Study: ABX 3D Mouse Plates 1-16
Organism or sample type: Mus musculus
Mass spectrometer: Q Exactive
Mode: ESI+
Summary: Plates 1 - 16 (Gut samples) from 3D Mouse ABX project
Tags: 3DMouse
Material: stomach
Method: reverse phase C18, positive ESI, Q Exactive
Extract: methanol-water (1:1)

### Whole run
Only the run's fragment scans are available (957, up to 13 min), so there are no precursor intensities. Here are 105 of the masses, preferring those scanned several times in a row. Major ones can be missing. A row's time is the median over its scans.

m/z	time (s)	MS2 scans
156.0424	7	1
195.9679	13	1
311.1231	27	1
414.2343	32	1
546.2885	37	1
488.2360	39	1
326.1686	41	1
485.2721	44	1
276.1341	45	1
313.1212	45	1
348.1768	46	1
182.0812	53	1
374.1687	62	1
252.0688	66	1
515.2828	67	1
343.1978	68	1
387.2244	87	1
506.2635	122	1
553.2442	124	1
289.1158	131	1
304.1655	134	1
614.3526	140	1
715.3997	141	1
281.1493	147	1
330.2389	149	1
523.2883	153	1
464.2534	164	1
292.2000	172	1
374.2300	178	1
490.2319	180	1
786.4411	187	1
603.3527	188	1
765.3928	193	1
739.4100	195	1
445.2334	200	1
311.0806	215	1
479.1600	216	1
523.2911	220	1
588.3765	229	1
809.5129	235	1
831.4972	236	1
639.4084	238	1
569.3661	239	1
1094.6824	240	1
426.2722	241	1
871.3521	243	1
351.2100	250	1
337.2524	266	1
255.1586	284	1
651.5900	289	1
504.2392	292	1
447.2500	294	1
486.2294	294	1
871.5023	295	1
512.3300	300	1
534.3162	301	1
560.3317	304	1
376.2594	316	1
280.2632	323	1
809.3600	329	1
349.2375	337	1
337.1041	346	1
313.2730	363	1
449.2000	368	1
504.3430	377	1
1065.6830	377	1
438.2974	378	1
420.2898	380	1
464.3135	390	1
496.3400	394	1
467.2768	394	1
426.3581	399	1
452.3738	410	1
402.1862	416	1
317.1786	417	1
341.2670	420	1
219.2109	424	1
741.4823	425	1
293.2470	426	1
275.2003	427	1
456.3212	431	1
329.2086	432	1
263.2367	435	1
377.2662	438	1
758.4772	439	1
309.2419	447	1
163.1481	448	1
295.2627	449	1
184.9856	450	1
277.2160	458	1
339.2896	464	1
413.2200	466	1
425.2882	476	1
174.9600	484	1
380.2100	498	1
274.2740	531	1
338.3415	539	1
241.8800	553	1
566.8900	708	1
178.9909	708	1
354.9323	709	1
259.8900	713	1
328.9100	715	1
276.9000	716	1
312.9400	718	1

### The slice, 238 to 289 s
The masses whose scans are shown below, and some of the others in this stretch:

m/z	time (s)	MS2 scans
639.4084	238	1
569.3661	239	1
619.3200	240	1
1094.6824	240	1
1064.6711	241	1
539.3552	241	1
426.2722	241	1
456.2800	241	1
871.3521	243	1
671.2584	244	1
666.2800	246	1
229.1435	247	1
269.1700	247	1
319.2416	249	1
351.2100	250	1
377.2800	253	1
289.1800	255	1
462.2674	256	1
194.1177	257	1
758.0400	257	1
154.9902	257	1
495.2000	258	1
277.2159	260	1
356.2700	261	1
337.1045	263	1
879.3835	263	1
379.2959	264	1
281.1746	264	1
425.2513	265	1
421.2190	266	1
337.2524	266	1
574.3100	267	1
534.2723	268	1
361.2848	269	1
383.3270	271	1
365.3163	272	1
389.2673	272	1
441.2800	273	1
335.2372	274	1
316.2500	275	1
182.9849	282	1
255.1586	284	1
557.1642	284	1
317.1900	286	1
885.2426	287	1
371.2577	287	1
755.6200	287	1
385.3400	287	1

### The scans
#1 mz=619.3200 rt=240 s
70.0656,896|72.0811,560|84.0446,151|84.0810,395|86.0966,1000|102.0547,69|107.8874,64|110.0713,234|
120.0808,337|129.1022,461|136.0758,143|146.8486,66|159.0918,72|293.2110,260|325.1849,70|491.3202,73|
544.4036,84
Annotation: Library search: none. Formula candidates: C30H48N2NaO10+ 0.17. Small ions: 159.0918 C10H11N2+, 136.0758 C8H10NO+, 129.1022 C6H13N2O+, 120.0808 C8H10N+, 110.0713 C5H8N3+, 102.0547 C4H8NO2+, 86.0966 C5H12N+, 84.0810 C5H10N+, 84.0446 C4H6NO+, 72.0811 C4H10N+, 70.0656 C4H8N+. Possible markers: 120.0808 (phenylalanine immonium), 110.0713 (histidine immonium), 86.0966 (leucine or isoleucine immonium).

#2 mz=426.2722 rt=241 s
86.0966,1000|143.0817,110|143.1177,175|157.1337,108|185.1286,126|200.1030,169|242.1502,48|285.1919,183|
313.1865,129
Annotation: C20H36N5O5+; most likely C20H35N5O5 as [M+H]+. No structure assigned. (p = 0.97).
Peak formulas, by exact mass:
  86.0966 C5H12N+
  143.0817 C6H11N2O2+
  143.1177 C7H15N2O+
  157.1337 C8H17N2O+
  185.1286 C9H17N2O2+
  200.1030 C8H14N3O3+
  242.1502 C11H20N3O3+ (C9H16N2O2 lost)
  285.1919 C13H25N4O3+ (C7H11NO2 lost)
  313.1865 C14H25N4O4+ (C6H11NO lost)

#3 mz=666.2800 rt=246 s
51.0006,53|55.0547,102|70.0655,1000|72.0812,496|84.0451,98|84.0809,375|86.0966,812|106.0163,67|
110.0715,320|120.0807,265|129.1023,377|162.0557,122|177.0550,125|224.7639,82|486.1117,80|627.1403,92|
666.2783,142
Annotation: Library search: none. Formula candidates: C38H40N3O8+ 0.09. Small ions: 129.1023 C6H13N2O+, 120.0807 C8H10N+, 110.0715 C5H8N3+, 86.0966 C5H12N+, 84.0809 C5H10N+, 84.0451 C4H6NO+, 72.0812 C4H10N+, 70.0655 C4H8N+, 55.0547 C4H7+. Possible markers: 120.0807 (phenylalanine immonium), 110.0715 (histidine immonium), 86.0966 (leucine or isoleucine immonium).

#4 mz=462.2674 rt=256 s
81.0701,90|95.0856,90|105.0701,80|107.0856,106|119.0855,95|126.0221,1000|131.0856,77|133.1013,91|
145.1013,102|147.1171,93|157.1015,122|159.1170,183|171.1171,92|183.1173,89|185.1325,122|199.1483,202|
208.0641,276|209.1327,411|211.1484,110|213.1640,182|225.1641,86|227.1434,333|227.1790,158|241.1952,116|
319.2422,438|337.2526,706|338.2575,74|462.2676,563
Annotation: Ion formula probably C26H40NO4S+. (p = 0.64).
Peak formulas, by exact mass:
  81.0701 C6H9+
  95.0856 C7H11+
  105.0701 C8H9+
  107.0856 C8H11+
  119.0855 C9H11+
  126.0221 C2H8NO3S+
  131.0856 C10H11+
  133.1013 C10H13+
  145.1013 C11H13+
  147.1171 C11H15+
  157.1015 C12H13+
  159.1170 C12H15+
  171.1171 C13H15+
  183.1173 C14H15+
  185.1325 C14H17+
  199.1483 C15H19+
  208.0641 C7H14NO4S+
  209.1327 C16H17+
  211.1484 C16H19+
  213.1640 C16H21+
  225.1641 C17H21+
  227.1434 C16H19O+
  227.1790 C17H23+
  241.1952 C18H25+
  319.2422 C24H31+
  337.2526 C24H33O+ (C2H7NO3S lost)
  462.2676 C26H40NO4S+ precursor

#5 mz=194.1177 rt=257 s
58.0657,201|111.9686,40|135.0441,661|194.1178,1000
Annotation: [M]+ of C11H16NO2; best candidate, uncertain: (4-carboxyphenyl)methyl-trimethylazanium, C[N+](C)(C)Cc1ccc(C(=O)O)cc1. (p = 0.58).
Chance of each structure for C11H16NO2 [M]+:
  (4-carboxyphenyl)methyl-trimethylazanium, C[N+](C)(C)Cc1ccc(C(=O)O)cc1, p=58%
  (3-carboxyphenyl)methyl-trimethylazanium, C[N+](C)(C)Cc1cccc(C(=O)O)c1, p=6%
  other, p=36%
Peak formulas, by exact mass:
  58.0657 C3H8N+ (C8H8O2 lost)
  135.0441 C8H7O2+ (C3H9N lost)
  194.1178 C11H16NO2+ precursor

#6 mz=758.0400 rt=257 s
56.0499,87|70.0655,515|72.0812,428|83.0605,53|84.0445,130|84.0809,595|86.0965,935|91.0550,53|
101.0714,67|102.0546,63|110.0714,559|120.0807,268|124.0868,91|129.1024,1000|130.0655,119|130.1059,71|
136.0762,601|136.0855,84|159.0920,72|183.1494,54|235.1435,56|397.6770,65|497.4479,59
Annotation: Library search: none. Formula: undetermined. Small ions: 159.0920 C10H11N2+, 136.0762 C8H10NO+, 130.0655 C9H8N+, 129.1024 C6H13N2O+, 124.0868 C6H10N3+, 120.0807 C8H10N+, 110.0714 C5H8N3+, 102.0546 C4H8NO2+, 101.0714 C4H9N2O+, 91.0550 C7H7+, 86.0965 C5H12N+, 84.0809 C5H10N+, 84.0445 C4H6NO+, 83.0605 C4H7N2+, 72.0812 C4H10N+, 70.0655 C4H8N+, 56.0499 C3H6N+. Possible markers: 136.0762 (tyrosine immonium), 120.0807 (phenylalanine immonium), 110.0714 (histidine immonium).

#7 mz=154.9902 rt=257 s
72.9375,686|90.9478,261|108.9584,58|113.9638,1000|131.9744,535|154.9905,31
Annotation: Reads as inorganic or metal-containing ion. (p = 0.80)

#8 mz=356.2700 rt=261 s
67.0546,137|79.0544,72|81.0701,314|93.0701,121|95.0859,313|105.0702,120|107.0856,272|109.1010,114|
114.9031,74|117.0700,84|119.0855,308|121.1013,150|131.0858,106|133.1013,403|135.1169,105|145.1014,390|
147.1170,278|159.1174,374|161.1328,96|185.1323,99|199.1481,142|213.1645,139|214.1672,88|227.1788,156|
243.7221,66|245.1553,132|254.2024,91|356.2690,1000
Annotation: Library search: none. Formula candidates: C22H34N3O+ 0.39. Small ions: 161.1328 C12H17+, 159.1174 C12H15+, 147.1170 C11H15+, 145.1014 C11H13+, 135.1169 C10H15+, 133.1013 C10H13+, 131.0858 C10H11+, 121.1013 C9H13+, 119.0855 C9H11+, 117.0700 C9H9+, 109.1010 C8H13+, 107.0856 C8H11+, 105.0702 C8H9+, 95.0859 C7H11+, 93.0701 C7H9+, 81.0701 C6H9+, 79.0544 C6H7+, 67.0546 C5H7+.

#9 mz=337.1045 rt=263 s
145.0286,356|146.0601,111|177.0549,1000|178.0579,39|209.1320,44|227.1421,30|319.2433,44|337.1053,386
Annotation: [M+Na]+ of C18H18O5; probably p-Hydroxyphenethyl trans-ferulate, COc1cc(C=CC(=O)OCCc2ccc(O)cc2)ccc1O or a near isomer. (p = 0.79).
Chance of each structure for C18H18O5 [M+Na]+:
  p-Hydroxyphenethyl trans-ferulate, COc1cc(C=CC(=O)OCCc2ccc(O)cc2)ccc1O, p=16%
  other, p=84%
Peak formulas, by exact mass:
  145.0286 C9H5O2+ (C9H13NaO3 lost)
  177.0549 C10H9O3+ (C8H9NaO2 lost)
  209.1320 C16H17+ (C2HNaO5 lost)
  337.1053 C18H18NaO5+ precursor

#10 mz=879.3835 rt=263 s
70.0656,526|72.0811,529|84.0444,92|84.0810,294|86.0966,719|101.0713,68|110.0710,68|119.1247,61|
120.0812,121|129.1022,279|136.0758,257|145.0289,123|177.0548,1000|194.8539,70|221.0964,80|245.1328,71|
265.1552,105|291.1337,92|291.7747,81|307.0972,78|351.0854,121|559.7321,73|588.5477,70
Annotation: C48H55N4O12+; most likely C48H54N4O12 as [M+H]+. No structure assigned. This scan alone may not settle the call. (p = 0.71).
Peak formulas, by exact mass:
  70.0656 C4H8N+
  72.0811 C4H10N+
  84.0444 C4H6NO+
  84.0810 C5H10N+
  86.0966 C5H12N+
  101.0713 C4H9N2O+
  110.0710 C5H8N3+
  120.0812 C8H10N+
  129.1022 C6H13N2O+
  136.0758 C8H10NO+
  145.0289 C9H5O2+
  177.0548 C10H9O3+
  221.0964 C16H13O+
  245.1328 C19H17+
  265.1552 C14H21N2O3+
  291.1337 C15H19N2O4+

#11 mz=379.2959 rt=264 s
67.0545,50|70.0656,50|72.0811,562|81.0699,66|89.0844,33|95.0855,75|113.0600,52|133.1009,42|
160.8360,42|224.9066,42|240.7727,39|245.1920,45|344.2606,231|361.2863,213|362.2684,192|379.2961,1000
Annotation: C22H39N2O3+; most likely C22H38N2O3 as [M+H]+. No structure assigned. (p = 0.79).
Peak formulas, by exact mass:
  67.0545 C5H7+
  70.0656 C4H8N+
  72.0811 C4H10N+
  81.0699 C6H9+
  95.0855 C7H11+
  113.0600 C6H9O2+
  133.1009 C10H13+
  361.2863 C22H37N2O2+ (H2O lost)
  362.2684 C22H36NO3+ (NH3 lost)
  379.2961 C22H39N2O3+ precursor

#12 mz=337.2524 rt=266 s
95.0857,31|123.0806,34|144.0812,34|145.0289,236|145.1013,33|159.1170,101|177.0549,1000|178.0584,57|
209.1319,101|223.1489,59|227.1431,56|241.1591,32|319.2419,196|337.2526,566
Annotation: Reads as calcium adduct ion (CaC18H37N2O+). (p = 0.50)

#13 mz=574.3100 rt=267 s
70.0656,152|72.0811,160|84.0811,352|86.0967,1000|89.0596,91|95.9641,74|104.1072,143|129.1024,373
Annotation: Tentatively the lipid LPC 18:2;O2 (C26H50NO9P, [M+Na]+). This scan alone may not settle the call. (p = 0.74).
Peak formulas, by exact mass:
  70.0656 C4H8N+
  72.0811 C4H10N+
  84.0811 C5H10N+
  86.0967 C5H12N+
  89.0596 C4H9O2+
  104.1072 C5H14NO+

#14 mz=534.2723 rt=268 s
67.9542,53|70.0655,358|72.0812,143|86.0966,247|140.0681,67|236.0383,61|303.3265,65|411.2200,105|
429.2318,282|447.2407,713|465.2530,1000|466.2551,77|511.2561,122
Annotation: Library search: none. Formula candidates: C25H44NO9S+ 0.87. If C25H44NO9S+: fragments: 465.2530 C22H41O8S+, 447.2407 C22H39O7S+, 429.2318 C22H37O6S+, 411.2200 C22H35O5S+, 236.0383 C11H10NO3S+.

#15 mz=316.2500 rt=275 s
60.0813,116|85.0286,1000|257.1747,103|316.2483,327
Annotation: The ion is C17H34NO4+. (p = 1.00). Class: Fatty Acyls.
Peak formulas, by exact mass:
  60.0813 C3H10N+
  85.0286 C4H5O2+
  257.1747 C14H25O4+ (C3H9N lost)
  316.2483 C17H34NO4+ precursor

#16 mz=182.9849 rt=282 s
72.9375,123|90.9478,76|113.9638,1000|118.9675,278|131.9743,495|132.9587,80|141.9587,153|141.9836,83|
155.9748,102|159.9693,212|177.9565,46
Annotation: Reads as inorganic or metal-containing ion. (p = 0.80)

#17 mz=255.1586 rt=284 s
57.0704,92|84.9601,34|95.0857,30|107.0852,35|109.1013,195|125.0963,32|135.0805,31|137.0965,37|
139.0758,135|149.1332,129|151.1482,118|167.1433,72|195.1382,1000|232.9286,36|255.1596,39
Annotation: C14H23O4+; most likely C14H22O4 as [M+H]+. No structure assigned. (p = 0.89).
Peak formulas, by exact mass:
  57.0704 C4H9+ (C10H14O4 lost)
  109.1013 C8H13+ (C6H10O4 lost)
  139.0758 C8H11O2+ (C6H12O2 lost)
  149.1332 C11H17+ (C3H6O4 lost)
  151.1482 C11H19+ (C3H4O4 lost)
  167.1433 C11H19O+ (C3H4O3 lost)
  195.1382 C12H19O2+ (C2H4O2 lost)
  255.1596 C14H23O4+ precursor

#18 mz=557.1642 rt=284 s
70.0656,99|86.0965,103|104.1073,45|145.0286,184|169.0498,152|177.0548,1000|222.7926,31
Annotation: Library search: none. Formula: undetermined. Small ions: 86.0965 C5H12N+, 70.0656 C4H8N+.

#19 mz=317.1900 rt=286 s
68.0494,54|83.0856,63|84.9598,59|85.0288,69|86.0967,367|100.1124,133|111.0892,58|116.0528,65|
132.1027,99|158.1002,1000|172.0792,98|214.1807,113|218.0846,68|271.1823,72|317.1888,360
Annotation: C15H29N2O3S+; most likely C15H28N2O3S as [M+H]+. No structure assigned. (p = 0.89).
Peak formulas, by exact mass:
  68.0494 C4H6N+
  83.0856 C6H11+
  85.0288 C4H5O2+
  86.0967 C5H12N+
  100.1124 C6H14N+
  116.0528 C5H10NS+
  132.1027 C6H14NO2+ (C9H15NOS lost)
  158.1002 C8H16NS+ (C7H13NO3 lost)
  172.0792 C8H14NOS+ (C7H15NO2 lost)
  214.1807 C12H24NO2+ (C3H5NOS lost)
  218.0846 C9H16NO3S+ (C6H13N lost)
  317.1888 C15H29N2O3S+ precursor

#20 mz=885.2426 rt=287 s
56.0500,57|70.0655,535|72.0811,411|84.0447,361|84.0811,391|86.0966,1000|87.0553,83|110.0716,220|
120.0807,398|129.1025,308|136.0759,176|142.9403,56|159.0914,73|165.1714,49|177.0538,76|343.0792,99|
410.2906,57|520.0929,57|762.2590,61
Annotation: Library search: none. Formula: undetermined. Small ions: 159.0914 C10H11N2+, 136.0759 C8H10NO+, 129.1025 C6H13N2O+, 120.0807 C8H10N+, 110.0716 C5H8N3+, 87.0553 C3H7N2O+, 86.0966 C5H12N+, 84.0811 C5H10N+, 84.0447 C4H6NO+, 72.0811 C4H10N+, 70.0655 C4H8N+, 56.0500 C3H6N+. Possible markers: 136.0759 (tyrosine immonium), 120.0807 (phenylalanine immonium), 110.0716 (histidine immonium).

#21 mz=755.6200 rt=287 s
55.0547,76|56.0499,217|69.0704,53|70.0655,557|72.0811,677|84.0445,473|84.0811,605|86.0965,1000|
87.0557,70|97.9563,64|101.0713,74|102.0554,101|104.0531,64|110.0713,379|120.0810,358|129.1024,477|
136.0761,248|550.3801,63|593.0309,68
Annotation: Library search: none. Formula: undetermined. Small ions: 136.0761 C8H10NO+, 129.1024 C6H13N2O+, 120.0810 C8H10N+, 110.0713 C5H8N3+, 102.0554 C4H8NO2+, 101.0713 C4H9N2O+, 87.0557 C3H7N2O+, 86.0965 C5H12N+, 84.0811 C5H10N+, 84.0445 C4H6NO+, 72.0811 C4H10N+, 70.0655 C4H8N+, 69.0704 C5H9+, 56.0499 C3H6N+, 55.0547 C4H7+. Possible markers: 136.0761 (tyrosine immonium), 120.0810 (phenylalanine immonium), 110.0713 (histidine immonium).

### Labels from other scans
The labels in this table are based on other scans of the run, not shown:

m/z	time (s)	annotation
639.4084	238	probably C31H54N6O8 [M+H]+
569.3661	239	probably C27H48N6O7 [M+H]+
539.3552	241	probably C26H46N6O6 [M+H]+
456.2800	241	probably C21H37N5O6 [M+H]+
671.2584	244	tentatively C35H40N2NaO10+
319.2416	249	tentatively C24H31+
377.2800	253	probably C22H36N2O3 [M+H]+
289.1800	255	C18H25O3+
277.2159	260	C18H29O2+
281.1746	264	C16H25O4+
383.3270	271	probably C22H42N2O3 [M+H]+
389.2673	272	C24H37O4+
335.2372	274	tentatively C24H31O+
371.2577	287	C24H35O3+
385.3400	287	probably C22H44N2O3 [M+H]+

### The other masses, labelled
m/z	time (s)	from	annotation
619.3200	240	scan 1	unassigned
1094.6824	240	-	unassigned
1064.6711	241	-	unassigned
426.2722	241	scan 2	probably C20H35N5O5 [M+H]+
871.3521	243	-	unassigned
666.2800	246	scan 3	unassigned
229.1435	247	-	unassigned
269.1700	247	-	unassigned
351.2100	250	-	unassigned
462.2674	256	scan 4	tentatively C26H40NO4S+
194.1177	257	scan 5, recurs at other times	tentatively (4-carboxyphenyl)methyl-trimethylazanium, C11H16NO2 [M]+, usually a lab contaminant (perhaps background, or a peak's tail)
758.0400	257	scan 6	unassigned
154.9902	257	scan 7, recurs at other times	probably an inorganic or metal-containing ion (perhaps background, or a peak's tail)
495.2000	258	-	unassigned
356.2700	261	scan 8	unassigned
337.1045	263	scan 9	likely p-Hydroxyphenethyl trans-ferulate or an isomer, C18H18O5 [M+Na]+
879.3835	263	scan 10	probably C48H54N4O12 [M+H]+
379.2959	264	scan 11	probably C22H38N2O3 [M+H]+
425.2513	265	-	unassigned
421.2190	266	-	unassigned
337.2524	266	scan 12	probably a calcium adduct ion
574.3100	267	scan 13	tentatively LPC 18:2;O2, C26H50NO9P [M+Na]+
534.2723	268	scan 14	unassigned
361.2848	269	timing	probably [M+H-H2O]+ of the molecule that gives 379.2959 (C22H38N2O3)
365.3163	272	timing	probably [M+H-H2O]+ of the molecule that gives 383.3270 (C22H42N2O3)
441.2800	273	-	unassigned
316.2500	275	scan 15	C17H34NO4+
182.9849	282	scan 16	probably an inorganic or metal-containing ion
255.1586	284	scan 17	probably C14H22O4 [M+H]+
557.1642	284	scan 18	unassigned
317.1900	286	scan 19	probably C15H28N2O3S [M+H]+
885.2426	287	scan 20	unassigned
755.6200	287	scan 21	unassigned

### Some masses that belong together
- At 264 s, 2 masses probably come from one molecule, C22H38N2O3: 379.2959 [M+H]+ and 361.2848 [M+H-H2O]+.
- At 271 s, 2 masses probably come from one molecule, C22H42N2O3: 383.3270 [M+H]+ and 365.3163 [M+H-H2O]+.